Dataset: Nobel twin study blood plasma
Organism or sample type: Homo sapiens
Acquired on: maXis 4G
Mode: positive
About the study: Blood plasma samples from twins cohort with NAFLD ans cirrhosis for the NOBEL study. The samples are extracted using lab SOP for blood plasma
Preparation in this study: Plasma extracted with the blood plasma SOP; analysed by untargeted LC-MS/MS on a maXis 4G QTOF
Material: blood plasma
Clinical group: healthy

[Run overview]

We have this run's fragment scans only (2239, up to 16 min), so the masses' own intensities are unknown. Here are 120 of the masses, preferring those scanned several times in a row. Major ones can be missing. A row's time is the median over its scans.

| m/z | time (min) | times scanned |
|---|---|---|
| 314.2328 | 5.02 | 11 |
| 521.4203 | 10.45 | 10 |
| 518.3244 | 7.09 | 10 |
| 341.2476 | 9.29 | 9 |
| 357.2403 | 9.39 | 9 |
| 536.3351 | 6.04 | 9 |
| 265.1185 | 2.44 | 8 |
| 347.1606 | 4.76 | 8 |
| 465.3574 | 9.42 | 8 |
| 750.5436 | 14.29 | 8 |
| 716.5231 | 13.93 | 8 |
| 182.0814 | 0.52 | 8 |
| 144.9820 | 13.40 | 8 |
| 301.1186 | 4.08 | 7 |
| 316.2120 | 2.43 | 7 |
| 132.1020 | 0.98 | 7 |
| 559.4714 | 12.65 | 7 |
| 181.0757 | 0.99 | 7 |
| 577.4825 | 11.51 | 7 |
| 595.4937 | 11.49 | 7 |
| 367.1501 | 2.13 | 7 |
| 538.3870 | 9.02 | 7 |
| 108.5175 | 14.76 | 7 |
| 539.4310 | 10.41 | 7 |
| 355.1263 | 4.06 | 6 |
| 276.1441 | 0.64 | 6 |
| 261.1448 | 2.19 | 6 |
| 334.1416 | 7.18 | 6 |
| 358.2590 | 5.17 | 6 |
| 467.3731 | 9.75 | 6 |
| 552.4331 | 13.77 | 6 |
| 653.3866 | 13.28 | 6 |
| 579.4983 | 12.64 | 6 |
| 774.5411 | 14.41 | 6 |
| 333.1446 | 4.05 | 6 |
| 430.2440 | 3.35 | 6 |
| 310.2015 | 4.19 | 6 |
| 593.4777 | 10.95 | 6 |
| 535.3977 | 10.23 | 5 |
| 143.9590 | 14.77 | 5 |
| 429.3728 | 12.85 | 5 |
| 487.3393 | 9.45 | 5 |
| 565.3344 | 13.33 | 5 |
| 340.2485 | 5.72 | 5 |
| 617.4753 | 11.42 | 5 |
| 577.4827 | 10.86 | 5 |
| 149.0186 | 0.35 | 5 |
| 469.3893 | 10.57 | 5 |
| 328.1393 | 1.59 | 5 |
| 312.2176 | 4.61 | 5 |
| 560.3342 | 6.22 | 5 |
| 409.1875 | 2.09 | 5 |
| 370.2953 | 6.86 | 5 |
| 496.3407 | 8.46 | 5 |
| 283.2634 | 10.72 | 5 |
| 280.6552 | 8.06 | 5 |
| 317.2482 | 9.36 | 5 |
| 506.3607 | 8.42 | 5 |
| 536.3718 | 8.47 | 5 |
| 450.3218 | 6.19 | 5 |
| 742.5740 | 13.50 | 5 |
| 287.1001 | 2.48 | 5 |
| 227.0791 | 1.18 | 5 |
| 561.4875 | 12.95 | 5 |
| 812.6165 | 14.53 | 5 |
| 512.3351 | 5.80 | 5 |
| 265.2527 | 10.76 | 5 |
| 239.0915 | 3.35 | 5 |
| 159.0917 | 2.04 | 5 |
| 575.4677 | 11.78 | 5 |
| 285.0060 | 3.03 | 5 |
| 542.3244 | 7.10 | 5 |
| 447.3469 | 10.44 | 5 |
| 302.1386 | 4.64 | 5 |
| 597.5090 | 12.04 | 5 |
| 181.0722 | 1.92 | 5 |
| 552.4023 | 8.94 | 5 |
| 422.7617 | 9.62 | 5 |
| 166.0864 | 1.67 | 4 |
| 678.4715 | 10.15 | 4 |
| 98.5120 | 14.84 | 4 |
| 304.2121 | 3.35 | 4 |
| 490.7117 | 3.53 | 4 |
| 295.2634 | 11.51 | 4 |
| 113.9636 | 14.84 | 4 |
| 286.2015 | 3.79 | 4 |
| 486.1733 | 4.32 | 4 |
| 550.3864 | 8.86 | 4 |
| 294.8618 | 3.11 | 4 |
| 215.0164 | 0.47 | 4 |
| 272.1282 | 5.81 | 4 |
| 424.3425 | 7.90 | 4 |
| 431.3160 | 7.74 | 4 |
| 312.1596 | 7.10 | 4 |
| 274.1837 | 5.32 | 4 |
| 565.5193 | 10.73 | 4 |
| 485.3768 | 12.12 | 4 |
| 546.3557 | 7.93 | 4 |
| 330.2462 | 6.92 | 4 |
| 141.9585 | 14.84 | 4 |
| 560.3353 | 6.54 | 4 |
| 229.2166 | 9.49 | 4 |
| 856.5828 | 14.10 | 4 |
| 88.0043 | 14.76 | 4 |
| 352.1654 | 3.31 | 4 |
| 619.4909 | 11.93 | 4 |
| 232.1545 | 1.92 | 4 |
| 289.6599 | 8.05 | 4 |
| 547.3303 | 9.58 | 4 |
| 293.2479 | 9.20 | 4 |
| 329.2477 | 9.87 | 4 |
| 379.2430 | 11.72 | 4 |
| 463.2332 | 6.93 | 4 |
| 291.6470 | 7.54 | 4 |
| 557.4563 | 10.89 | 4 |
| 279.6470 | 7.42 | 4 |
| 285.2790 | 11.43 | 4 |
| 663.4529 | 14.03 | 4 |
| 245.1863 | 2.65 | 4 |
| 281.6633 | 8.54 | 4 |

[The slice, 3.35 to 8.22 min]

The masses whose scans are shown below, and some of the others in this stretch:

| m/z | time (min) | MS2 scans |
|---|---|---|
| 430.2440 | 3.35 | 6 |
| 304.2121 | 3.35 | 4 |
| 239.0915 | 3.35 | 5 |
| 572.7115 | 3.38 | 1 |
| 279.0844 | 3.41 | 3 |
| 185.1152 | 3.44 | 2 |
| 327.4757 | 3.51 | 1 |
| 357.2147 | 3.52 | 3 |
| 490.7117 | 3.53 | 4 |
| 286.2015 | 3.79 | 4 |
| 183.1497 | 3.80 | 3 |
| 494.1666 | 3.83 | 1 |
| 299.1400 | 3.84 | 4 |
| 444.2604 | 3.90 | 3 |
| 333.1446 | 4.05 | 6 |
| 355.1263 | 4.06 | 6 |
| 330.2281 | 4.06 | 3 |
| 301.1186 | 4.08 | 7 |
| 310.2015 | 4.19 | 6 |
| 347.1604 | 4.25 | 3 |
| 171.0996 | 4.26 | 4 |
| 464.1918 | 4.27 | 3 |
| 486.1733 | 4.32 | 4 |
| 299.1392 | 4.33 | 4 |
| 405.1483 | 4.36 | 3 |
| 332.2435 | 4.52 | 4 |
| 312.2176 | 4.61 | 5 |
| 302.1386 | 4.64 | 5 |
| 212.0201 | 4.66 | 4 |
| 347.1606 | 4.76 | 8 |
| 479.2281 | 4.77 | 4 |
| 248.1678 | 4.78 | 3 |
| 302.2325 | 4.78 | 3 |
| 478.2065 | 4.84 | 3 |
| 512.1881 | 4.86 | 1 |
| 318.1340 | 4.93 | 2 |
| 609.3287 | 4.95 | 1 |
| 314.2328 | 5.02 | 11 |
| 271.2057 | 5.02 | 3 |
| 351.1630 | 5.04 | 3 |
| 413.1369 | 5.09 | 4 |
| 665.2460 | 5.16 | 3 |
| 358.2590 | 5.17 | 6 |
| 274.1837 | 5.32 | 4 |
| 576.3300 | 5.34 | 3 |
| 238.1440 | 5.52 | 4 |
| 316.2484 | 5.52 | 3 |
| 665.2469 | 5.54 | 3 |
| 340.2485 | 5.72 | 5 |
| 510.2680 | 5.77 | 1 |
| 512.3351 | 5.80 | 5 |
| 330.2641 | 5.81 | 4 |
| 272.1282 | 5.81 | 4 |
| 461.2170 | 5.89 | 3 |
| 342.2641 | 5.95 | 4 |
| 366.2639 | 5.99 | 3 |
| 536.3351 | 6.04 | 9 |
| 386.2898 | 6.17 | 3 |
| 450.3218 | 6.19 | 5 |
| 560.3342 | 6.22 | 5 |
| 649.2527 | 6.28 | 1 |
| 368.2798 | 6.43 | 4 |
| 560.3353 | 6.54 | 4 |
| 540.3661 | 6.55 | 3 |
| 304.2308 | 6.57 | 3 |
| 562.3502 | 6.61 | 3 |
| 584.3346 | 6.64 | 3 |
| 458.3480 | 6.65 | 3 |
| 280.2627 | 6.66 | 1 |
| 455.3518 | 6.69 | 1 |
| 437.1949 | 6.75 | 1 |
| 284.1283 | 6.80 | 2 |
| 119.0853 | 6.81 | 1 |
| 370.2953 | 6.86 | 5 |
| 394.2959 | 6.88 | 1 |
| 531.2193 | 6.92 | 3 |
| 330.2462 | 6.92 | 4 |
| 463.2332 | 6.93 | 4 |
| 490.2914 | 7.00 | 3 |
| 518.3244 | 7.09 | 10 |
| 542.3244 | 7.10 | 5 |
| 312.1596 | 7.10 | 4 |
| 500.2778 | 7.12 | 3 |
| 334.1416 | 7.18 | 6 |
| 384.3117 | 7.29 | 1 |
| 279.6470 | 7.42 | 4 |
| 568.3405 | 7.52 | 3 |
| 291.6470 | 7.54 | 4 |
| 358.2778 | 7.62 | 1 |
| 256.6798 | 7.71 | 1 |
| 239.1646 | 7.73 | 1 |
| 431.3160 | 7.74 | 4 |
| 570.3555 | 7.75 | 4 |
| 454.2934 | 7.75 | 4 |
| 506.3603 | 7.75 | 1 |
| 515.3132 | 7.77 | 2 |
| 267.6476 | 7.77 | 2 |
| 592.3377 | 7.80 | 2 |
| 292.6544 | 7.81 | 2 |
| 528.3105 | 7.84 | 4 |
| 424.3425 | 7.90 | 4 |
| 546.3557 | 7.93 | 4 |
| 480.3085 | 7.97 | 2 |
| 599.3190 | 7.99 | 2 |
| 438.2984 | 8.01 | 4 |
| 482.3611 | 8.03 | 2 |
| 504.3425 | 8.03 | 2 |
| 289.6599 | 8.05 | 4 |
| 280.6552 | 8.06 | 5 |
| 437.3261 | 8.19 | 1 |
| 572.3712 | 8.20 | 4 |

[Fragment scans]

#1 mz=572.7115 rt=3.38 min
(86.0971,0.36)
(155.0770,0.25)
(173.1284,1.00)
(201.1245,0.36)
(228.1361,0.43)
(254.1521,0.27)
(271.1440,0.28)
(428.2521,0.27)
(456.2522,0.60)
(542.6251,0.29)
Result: By mass alone: 173.1284 C8H17N2O2+, 86.0971 C5H12N+. Possible markers: 86.0971 (leucine or isoleucine immonium).

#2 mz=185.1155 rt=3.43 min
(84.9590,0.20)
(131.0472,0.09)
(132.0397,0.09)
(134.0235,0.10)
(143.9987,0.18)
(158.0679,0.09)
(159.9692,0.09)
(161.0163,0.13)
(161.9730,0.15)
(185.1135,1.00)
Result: Not annotated.

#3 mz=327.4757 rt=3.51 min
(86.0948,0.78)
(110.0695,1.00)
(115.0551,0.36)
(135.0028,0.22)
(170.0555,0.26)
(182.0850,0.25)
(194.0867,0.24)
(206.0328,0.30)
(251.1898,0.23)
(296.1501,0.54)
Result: Unknown.

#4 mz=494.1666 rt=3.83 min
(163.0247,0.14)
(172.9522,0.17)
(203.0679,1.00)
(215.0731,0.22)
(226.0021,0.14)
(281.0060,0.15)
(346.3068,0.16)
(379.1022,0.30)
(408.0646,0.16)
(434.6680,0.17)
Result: Not annotated.

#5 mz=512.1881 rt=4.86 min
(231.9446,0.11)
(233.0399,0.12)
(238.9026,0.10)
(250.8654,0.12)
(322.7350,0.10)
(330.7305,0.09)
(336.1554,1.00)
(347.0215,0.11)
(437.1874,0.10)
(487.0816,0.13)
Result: C25H31NNaO9+; most likely C25H31NO9 as [M+Na]+. No structure assigned. Another ion of the same compound would help confirm this.
Peak assignments: 336.1554 = C16H25NaO6+•

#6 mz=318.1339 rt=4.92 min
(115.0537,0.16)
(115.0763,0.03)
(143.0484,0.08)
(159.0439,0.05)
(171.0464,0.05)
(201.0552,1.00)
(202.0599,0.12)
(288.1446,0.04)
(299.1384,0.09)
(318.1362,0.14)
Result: The ion is C17H20NO5+. A better scan would help confirm this.
Peak assignments: 115.0537 = C9H7+ | 143.0484 = C10H7O+ | 159.0439 = C10H7O2+ | 201.0552 = C12H9O3+ | 318.1362 = C17H20NO5+ precursor

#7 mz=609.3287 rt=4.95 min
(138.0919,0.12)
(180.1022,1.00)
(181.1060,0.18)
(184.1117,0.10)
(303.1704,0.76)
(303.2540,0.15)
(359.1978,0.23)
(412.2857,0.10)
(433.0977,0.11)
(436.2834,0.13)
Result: Ion formula probably C33H45N4O7+.
Peak assignments: 138.0919 = C8H12NO+ | 180.1022 = C10H14NO2+ | 184.1117 = C13H14N+ | 303.1704 = C17H23N2O3+ | 359.1978 = C20H27N2O4+ | 412.2857 = C26H38NO3+

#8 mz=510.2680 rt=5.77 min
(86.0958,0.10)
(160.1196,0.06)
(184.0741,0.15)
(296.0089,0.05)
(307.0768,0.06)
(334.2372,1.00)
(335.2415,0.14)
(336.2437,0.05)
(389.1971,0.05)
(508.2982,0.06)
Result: Ion formula probably C26H40NO9+. A better scan would help confirm this.
Peak assignments: 86.0958 = C5H12N+ | 334.2372 = C20H32NO3+ | 389.1971 = C22H29O6+

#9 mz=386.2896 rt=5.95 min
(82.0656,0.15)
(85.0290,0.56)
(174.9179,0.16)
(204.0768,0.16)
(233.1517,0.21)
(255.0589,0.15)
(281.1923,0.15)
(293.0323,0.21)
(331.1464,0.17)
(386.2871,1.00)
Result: By mass alone: 85.0290 C4H5O2+, 82.0656 C5H8N+.

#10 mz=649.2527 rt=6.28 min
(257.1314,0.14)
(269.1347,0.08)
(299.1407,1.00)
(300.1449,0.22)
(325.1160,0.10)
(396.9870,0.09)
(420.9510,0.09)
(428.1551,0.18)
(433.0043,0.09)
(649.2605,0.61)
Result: No confident match or formula.

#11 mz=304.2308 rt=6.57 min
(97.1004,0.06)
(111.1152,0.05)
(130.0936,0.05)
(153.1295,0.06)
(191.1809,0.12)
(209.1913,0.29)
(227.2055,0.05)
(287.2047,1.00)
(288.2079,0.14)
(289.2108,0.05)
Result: Ion formula probably C16H34NO2S+. A better scan would help confirm this.
Peak assignments: 97.1004 = C7H13+ | 287.2047 = C16H31O2S+ (NH3 lost)

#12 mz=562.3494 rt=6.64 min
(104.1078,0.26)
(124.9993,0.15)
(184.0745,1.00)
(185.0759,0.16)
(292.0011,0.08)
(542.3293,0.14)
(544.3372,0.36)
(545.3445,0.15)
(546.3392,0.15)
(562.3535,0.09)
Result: The ion is C28H53NO8P+.

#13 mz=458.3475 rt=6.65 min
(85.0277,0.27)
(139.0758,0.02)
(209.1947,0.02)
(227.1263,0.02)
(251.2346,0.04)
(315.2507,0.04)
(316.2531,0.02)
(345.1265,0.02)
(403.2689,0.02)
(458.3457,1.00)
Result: Ion formula probably C25H48NO6+. A better scan would help confirm this.
Peak assignments: 85.0277 = C4H5O2+ | 139.0758 = C8H11O2+ | 458.3457 = C25H48NO6+ precursor

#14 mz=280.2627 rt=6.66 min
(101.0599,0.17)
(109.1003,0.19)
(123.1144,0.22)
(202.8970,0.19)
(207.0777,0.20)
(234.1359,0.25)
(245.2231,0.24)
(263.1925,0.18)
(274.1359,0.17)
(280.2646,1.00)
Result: Ion formula probably C18H34NO+. A better scan would help confirm this. Much of the strong signal is not assigned to this ion.

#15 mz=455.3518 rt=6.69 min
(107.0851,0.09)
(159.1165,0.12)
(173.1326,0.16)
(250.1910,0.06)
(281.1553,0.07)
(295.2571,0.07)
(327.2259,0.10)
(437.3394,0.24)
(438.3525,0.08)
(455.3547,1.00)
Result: The ion is C30H47O3+.

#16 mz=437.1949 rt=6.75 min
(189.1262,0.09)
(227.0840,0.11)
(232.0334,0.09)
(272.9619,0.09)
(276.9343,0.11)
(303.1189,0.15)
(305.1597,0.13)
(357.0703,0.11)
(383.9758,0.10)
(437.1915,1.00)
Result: Ion formula probably C24H30NaO6+. A better scan would help confirm this.

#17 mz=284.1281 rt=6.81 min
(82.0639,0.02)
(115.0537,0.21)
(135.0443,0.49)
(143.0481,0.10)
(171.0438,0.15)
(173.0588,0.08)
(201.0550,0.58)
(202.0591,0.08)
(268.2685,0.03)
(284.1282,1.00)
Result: The ion is C17H18NO3+. A better scan would help confirm this.
Peak assignments: 115.0537 = C9H7+ | 135.0443 = C8H7O2+ | 171.0438 = C11H7O2+ | 173.0588 = C11H9O2+ | 201.0550 = C12H9O3+ (C5H9N lost) | 284.1282 = C17H18NO3+ precursor

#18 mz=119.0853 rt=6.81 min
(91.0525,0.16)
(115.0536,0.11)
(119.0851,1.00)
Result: Ion formula probably C9H11+. A better scan would help confirm this.

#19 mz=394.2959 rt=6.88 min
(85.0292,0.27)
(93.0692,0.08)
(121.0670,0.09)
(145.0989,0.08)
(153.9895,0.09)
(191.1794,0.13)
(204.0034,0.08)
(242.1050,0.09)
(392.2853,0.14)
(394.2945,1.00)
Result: Ion formula probably C23H40NO4+.

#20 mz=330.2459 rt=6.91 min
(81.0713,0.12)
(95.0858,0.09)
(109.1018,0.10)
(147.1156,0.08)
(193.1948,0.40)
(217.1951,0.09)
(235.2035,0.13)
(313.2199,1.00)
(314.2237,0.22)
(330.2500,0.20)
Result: Ion formula probably C18H36NO2S+. A better scan would help confirm this.
Peak assignments: 95.0858 = C7H11+ | 109.1018 = C8H13+ | 193.1948 = C14H25+ | 217.1951 = C16H25+ | 313.2199 = C18H33O2S+ (NH3 lost) | 330.2500 = C18H36NO2S+ precursor

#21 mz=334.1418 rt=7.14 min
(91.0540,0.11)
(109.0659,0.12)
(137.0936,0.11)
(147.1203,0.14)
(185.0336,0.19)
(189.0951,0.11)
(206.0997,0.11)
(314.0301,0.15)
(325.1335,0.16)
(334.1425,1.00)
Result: The ion is C19H21NNaO3+. Another ion of the same compound would help confirm this.

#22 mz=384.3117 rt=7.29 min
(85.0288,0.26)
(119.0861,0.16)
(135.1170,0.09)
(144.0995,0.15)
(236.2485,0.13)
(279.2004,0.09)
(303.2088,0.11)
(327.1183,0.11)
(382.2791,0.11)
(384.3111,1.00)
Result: Ion formula probably C22H42NO4+.

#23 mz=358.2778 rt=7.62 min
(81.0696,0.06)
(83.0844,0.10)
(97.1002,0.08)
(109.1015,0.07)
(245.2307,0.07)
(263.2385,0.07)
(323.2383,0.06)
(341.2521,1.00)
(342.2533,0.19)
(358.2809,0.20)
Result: Ion formula probably C20H40NO2S+. A better scan would help confirm this.
Peak assignments: 81.0696 = C6H9+ | 109.1015 = C8H13+ | 245.2307 = C15H33S+ | 341.2521 = C20H37O2S+ (NH3 lost) | 358.2809 = C20H40NO2S+ precursor

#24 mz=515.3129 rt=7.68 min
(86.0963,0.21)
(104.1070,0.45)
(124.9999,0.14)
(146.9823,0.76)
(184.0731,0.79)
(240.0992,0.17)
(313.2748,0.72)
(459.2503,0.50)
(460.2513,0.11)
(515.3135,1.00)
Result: Precursor loses C4H8 to 459.2503. By mass alone: 104.1070 C5H14NO+, 86.0963 C5H12N+. Possible markers: 104.1070 (choline).

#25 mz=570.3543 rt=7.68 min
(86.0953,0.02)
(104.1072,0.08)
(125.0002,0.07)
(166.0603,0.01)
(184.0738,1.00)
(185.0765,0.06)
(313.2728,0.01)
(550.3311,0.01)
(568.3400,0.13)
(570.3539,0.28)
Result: LPC 22:5, C30H52NO7P, [M+H]+; lysophosphatidylcholine by its class-specific fragments.
Peak assignments: 104.1072 = C5H14NO+ | 125.0002 = C2H6O4P+ | 184.0738 = C5H15NO4P+ | 570.3539 = C30H53NO7P+ precursor

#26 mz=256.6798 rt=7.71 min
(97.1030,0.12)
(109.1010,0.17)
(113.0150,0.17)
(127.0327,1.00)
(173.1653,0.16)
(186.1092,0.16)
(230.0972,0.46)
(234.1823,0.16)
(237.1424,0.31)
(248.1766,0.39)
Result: Unassigned.

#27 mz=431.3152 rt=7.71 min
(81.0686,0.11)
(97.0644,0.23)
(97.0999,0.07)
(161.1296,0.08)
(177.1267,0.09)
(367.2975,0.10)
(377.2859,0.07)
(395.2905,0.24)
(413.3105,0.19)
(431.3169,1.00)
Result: The ion is C27H43O4+.

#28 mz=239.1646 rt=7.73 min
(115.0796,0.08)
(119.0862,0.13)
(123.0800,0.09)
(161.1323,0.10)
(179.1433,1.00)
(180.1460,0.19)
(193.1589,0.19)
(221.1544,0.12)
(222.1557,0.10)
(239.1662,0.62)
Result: Precursor loses H2O to 221.1544, CH2O2 to 193.1589, C2H4O2 to 179.1433. Candidate ion formulas, none certain: C14H23O3+ 0.94. Assuming C14H23O3+: fragments: 221.1544 C14H21O2+, 193.1589 C13H21O+, 179.1433 C12H19O+, 161.1323 C12H17+, 123.0800 C8H11O+, 119.0862 C9H11+.

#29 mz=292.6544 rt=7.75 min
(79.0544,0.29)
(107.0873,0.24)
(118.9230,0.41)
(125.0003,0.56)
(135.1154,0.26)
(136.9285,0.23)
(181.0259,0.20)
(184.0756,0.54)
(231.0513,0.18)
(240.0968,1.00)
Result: By mass alone: 79.0544 C6H7+.

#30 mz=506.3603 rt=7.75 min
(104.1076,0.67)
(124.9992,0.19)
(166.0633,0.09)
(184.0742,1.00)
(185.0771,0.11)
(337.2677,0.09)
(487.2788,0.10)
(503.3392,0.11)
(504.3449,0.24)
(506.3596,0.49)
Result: C26H53NO6P+; most likely C26H52NO6P as [M+H]+. No structure assigned. Class: Glycerophospholipids.
Peak assignments: 104.1076 = C5H14NO+ | 124.9992 = C2H6O4P+ | 166.0633 = C5H13NO3P+ | 184.0742 = C5H15NO4P+ | 506.3596 = C26H53NO6P+ precursor

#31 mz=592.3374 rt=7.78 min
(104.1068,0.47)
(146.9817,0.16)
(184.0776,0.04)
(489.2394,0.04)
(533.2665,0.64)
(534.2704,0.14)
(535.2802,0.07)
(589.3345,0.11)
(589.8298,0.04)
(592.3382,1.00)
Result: Elutes with scan 25, and together they fit one molecule, C30H52NO7P, as [M+H]+ there and [M+Na]+ here. The ion is then C30H52NNaO7P+.

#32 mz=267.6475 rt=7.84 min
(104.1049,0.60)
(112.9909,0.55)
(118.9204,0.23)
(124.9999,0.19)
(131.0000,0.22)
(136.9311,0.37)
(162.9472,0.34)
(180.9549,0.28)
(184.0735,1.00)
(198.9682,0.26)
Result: Unassigned.

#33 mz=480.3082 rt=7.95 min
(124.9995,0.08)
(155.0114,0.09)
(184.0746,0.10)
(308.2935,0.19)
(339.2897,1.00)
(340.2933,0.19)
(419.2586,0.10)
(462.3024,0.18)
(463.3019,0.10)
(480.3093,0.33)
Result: The ion is C23H47NO7P+. A better scan would help confirm this.
Peak assignments: 124.9995 = C2H6O4P+ | 155.0114 = C3H8O5P+ | 339.2897 = C21H39O3+ | 480.3093 = C23H47NO7P+ precursor

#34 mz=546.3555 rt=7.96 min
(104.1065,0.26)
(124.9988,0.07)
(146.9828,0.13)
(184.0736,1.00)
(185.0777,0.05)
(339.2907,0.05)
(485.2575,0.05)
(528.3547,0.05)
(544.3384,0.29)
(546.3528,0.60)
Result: A weak lead: LPC 20:3, C28H52NO7P, [M+H]+.
Peak assignments: 104.1065 = C5H14NO+ | 184.0736 = C5H15NO4P+ | 339.2907 = C21H39O3+ | 546.3528 = C28H53NO7P+ precursor

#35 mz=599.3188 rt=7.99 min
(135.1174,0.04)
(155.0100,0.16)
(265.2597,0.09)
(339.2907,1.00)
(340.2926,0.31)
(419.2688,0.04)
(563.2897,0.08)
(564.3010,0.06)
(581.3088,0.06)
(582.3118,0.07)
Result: C27H52O12P+; most likely C27H51O12P as [M+H]+. No structure assigned. Class: Glycerophospholipids. A better scan would help confirm this.
Peak assignments: 155.0100 = C3H8O5P+ | 339.2907 = C21H39O3+ | 581.3088 = C27H50O11P+ (H2O lost)

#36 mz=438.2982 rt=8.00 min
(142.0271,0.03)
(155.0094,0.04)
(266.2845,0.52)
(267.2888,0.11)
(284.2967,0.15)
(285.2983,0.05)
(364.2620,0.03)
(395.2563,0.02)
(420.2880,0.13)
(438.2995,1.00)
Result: A weak lead: LPE O-16:1, C21H44NO6P, [M+H]+. A better scan would help confirm this.
Peak assignments: 142.0271 = C2H9NO4P+ | 266.2845 = C18H36N+ | 364.2620 = C18H39NO4P+ (C3H6O2 lost) | 395.2563 = C19H40O6P+ (C2H5N lost) | 420.2880 = C21H43NO5P+ (H2O lost) | 438.2995 = C21H45NO6P+ precursor

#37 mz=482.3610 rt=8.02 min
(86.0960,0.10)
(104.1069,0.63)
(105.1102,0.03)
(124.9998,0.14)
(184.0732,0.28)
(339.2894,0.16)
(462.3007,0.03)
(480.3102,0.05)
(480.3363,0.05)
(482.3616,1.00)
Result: Probably LPC O-16:0, C24H52NO6P, as [M+H]+.
Peak assignments: 86.0960 = C5H12N+ | 104.1069 = C5H14NO+ | 124.9998 = C2H6O4P+ | 184.0732 = C5H15NO4P+ | 339.2894 = C21H39O3+ | 482.3616 = C24H53NO6P+ precursor

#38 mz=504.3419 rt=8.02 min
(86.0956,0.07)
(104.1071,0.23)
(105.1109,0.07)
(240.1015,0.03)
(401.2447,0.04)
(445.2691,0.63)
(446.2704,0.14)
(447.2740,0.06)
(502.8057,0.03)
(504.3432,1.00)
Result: Comes out with scan 37, and together they fit one molecule, C24H52NO6P, as [M+H]+ there and [M+Na]+ here. The ion is then C24H52NNaO6P+.
Peak assignments: 86.0956 = C5H12N+ | 104.1071 = C5H14NO+ | 445.2691 = C21H43NaO6P+ (C3H9N lost) | 504.3432 = C24H52NNaO6P+ precursor

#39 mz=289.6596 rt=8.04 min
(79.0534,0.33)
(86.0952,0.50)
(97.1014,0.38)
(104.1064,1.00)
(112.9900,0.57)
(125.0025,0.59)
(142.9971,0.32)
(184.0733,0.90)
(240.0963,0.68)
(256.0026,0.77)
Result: No annotation.

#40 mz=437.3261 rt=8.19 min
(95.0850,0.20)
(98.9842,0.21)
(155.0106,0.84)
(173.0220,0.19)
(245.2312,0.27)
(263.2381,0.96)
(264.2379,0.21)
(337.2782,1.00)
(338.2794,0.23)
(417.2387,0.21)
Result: Ion formula probably C26H45O5+. A better scan would help confirm this. Much of the strong signal is not assigned to this ion.

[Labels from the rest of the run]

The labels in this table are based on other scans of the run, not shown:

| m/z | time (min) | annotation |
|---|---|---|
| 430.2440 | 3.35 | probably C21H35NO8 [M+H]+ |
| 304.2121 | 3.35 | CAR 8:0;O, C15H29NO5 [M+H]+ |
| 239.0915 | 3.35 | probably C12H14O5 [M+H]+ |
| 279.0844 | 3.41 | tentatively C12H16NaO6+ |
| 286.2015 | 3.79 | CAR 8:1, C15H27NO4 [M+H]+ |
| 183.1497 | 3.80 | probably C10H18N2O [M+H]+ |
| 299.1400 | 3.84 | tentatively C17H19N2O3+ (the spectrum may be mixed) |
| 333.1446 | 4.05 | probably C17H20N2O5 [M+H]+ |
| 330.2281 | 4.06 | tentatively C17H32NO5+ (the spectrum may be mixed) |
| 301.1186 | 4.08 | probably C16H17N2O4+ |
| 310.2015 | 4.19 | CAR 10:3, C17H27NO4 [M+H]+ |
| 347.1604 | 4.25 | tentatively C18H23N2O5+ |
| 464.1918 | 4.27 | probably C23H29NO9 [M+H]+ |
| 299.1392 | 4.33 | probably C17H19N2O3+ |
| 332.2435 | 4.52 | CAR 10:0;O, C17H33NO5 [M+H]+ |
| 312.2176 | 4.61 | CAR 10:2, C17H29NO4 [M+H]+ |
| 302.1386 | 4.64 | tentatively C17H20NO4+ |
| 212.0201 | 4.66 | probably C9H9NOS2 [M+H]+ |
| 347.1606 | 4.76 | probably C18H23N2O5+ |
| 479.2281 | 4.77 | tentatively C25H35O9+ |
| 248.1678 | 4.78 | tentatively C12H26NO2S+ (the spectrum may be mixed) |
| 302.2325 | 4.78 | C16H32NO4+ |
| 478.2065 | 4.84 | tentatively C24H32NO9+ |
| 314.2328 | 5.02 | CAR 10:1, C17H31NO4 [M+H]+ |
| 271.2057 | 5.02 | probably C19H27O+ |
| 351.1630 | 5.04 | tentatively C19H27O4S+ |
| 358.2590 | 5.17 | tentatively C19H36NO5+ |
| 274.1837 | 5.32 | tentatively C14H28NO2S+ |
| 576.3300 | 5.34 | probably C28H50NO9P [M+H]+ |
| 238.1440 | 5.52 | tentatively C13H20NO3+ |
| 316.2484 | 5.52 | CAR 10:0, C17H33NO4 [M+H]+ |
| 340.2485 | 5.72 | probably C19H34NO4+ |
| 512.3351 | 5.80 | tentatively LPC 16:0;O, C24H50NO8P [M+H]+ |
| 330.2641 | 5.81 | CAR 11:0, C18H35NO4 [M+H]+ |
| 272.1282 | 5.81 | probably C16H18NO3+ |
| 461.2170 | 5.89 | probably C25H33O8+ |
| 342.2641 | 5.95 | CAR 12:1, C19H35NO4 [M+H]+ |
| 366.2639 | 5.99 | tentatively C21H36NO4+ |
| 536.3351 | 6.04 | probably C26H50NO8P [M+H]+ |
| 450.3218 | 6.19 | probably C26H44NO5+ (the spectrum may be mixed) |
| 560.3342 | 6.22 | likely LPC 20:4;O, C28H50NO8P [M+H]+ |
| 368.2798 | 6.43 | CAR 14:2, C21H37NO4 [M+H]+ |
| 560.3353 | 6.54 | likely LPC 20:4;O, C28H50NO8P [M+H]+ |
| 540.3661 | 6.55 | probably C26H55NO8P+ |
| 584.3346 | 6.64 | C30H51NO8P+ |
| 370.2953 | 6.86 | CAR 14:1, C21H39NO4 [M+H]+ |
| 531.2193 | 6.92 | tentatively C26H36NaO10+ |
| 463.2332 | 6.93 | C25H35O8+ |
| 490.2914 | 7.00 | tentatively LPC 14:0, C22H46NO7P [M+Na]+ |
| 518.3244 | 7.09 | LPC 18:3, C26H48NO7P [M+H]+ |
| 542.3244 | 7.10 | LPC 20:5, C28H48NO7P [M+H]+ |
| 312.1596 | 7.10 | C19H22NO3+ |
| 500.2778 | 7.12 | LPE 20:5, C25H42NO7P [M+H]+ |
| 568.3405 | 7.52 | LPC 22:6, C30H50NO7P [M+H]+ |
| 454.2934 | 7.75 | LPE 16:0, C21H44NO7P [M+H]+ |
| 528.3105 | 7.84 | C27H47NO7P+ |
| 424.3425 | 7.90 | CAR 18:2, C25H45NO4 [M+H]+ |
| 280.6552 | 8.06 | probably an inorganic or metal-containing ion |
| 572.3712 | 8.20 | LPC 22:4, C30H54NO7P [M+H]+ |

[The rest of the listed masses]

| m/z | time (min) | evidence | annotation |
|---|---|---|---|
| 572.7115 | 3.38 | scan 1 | unlabelled |
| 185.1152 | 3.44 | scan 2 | unlabelled |
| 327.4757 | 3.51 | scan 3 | unlabelled |
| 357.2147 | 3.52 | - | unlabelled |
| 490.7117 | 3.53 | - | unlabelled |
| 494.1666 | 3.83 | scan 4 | unlabelled |
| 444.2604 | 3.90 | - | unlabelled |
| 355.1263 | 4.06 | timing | probably [M+Na]+ of the molecule that gives 333.1446 (C17H20N2O5) |
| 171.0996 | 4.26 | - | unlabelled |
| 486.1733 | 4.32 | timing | probably [M+Na]+ of the molecule that gives 464.1918 (C23H29NO9) |
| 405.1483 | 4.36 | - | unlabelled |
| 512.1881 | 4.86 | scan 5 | probably C25H31NO9 [M+Na]+ |
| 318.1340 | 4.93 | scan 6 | probably C17H20NO5+ |
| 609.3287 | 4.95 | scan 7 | tentatively C33H45N4O7+ |
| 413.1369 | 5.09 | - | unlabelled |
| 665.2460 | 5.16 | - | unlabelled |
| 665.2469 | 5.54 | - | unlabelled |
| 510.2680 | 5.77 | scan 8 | tentatively C26H40NO9+ |
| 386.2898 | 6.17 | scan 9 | unlabelled |
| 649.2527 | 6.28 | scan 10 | unlabelled |
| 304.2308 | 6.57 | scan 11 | tentatively C16H34NO2S+ |
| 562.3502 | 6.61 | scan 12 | probably C28H53NO8P+ |
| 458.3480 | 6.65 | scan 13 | tentatively C25H48NO6+ |
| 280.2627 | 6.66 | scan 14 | tentatively C18H34NO+ (the spectrum may be mixed) |
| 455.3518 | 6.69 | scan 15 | probably C30H47O3+ |
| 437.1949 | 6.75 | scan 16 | tentatively C24H30NaO6+ |
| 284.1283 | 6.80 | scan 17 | probably C17H18NO3+ |
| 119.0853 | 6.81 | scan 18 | tentatively C9H11+ |
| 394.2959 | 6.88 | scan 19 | tentatively C23H40NO4+ |
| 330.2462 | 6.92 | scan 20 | tentatively C18H36NO2S+ |
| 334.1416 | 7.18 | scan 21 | probably C19H21NNaO3+ |
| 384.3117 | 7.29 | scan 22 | tentatively C22H42NO4+ |
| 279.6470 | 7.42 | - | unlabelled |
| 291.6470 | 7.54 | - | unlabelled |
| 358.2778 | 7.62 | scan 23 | tentatively C20H40NO2S+ |
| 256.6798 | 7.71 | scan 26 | unlabelled |
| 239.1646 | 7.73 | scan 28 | unlabelled |
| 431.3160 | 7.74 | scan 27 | probably C27H43O4+ |
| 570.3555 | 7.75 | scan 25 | LPC 22:5, C30H52NO7P [M+H]+ |
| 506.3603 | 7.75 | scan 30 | probably C26H52NO6P [M+H]+ |
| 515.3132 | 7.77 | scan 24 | unlabelled |
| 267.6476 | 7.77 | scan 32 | unlabelled |
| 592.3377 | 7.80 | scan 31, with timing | probably [M+Na]+ of the molecule that gives 570.3555 (LPC 22:5) |
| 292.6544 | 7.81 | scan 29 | unlabelled |
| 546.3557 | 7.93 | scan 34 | tentatively LPC 20:3, C28H52NO7P [M+H]+ |
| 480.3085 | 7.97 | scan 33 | probably C23H47NO7P+ |
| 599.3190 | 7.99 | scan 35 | probably C27H51O12P [M+H]+ |
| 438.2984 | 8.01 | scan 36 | tentatively LPE O-16:1, C21H44NO6P [M+H]+ |
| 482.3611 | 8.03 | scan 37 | likely LPC O-16:0, C24H52NO6P [M+H]+ |
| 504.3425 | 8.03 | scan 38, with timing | probably [M+Na]+ of the molecule that gives 482.3611 (likely LPC O-16:0) |
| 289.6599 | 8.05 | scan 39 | unlabelled |
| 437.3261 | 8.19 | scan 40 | tentatively C26H45O5+ (the spectrum may be mixed) |

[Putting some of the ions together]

- At 4.05 min, 2 masses probably come from one molecule, C17H20N2O5: 333.1446 [M+H]+ and 355.1263 [M+Na]+.
- At 4.27 min, 2 masses probably come from one molecule, C23H29NO9: 464.1918 [M+H]+ and 486.1733 [M+Na]+.
- At 7.75 min, 2 masses probably come from one molecule, LPC 22:5 (C30H52NO7P): 570.3555 [M+H]+ and 592.3377 [M+Na]+.
- At 8.03 min, 2 masses probably come from one molecule, likely LPC O-16:0 (C24H52NO6P): 482.3611 [M+H]+ and 504.3425 [M+Na]+.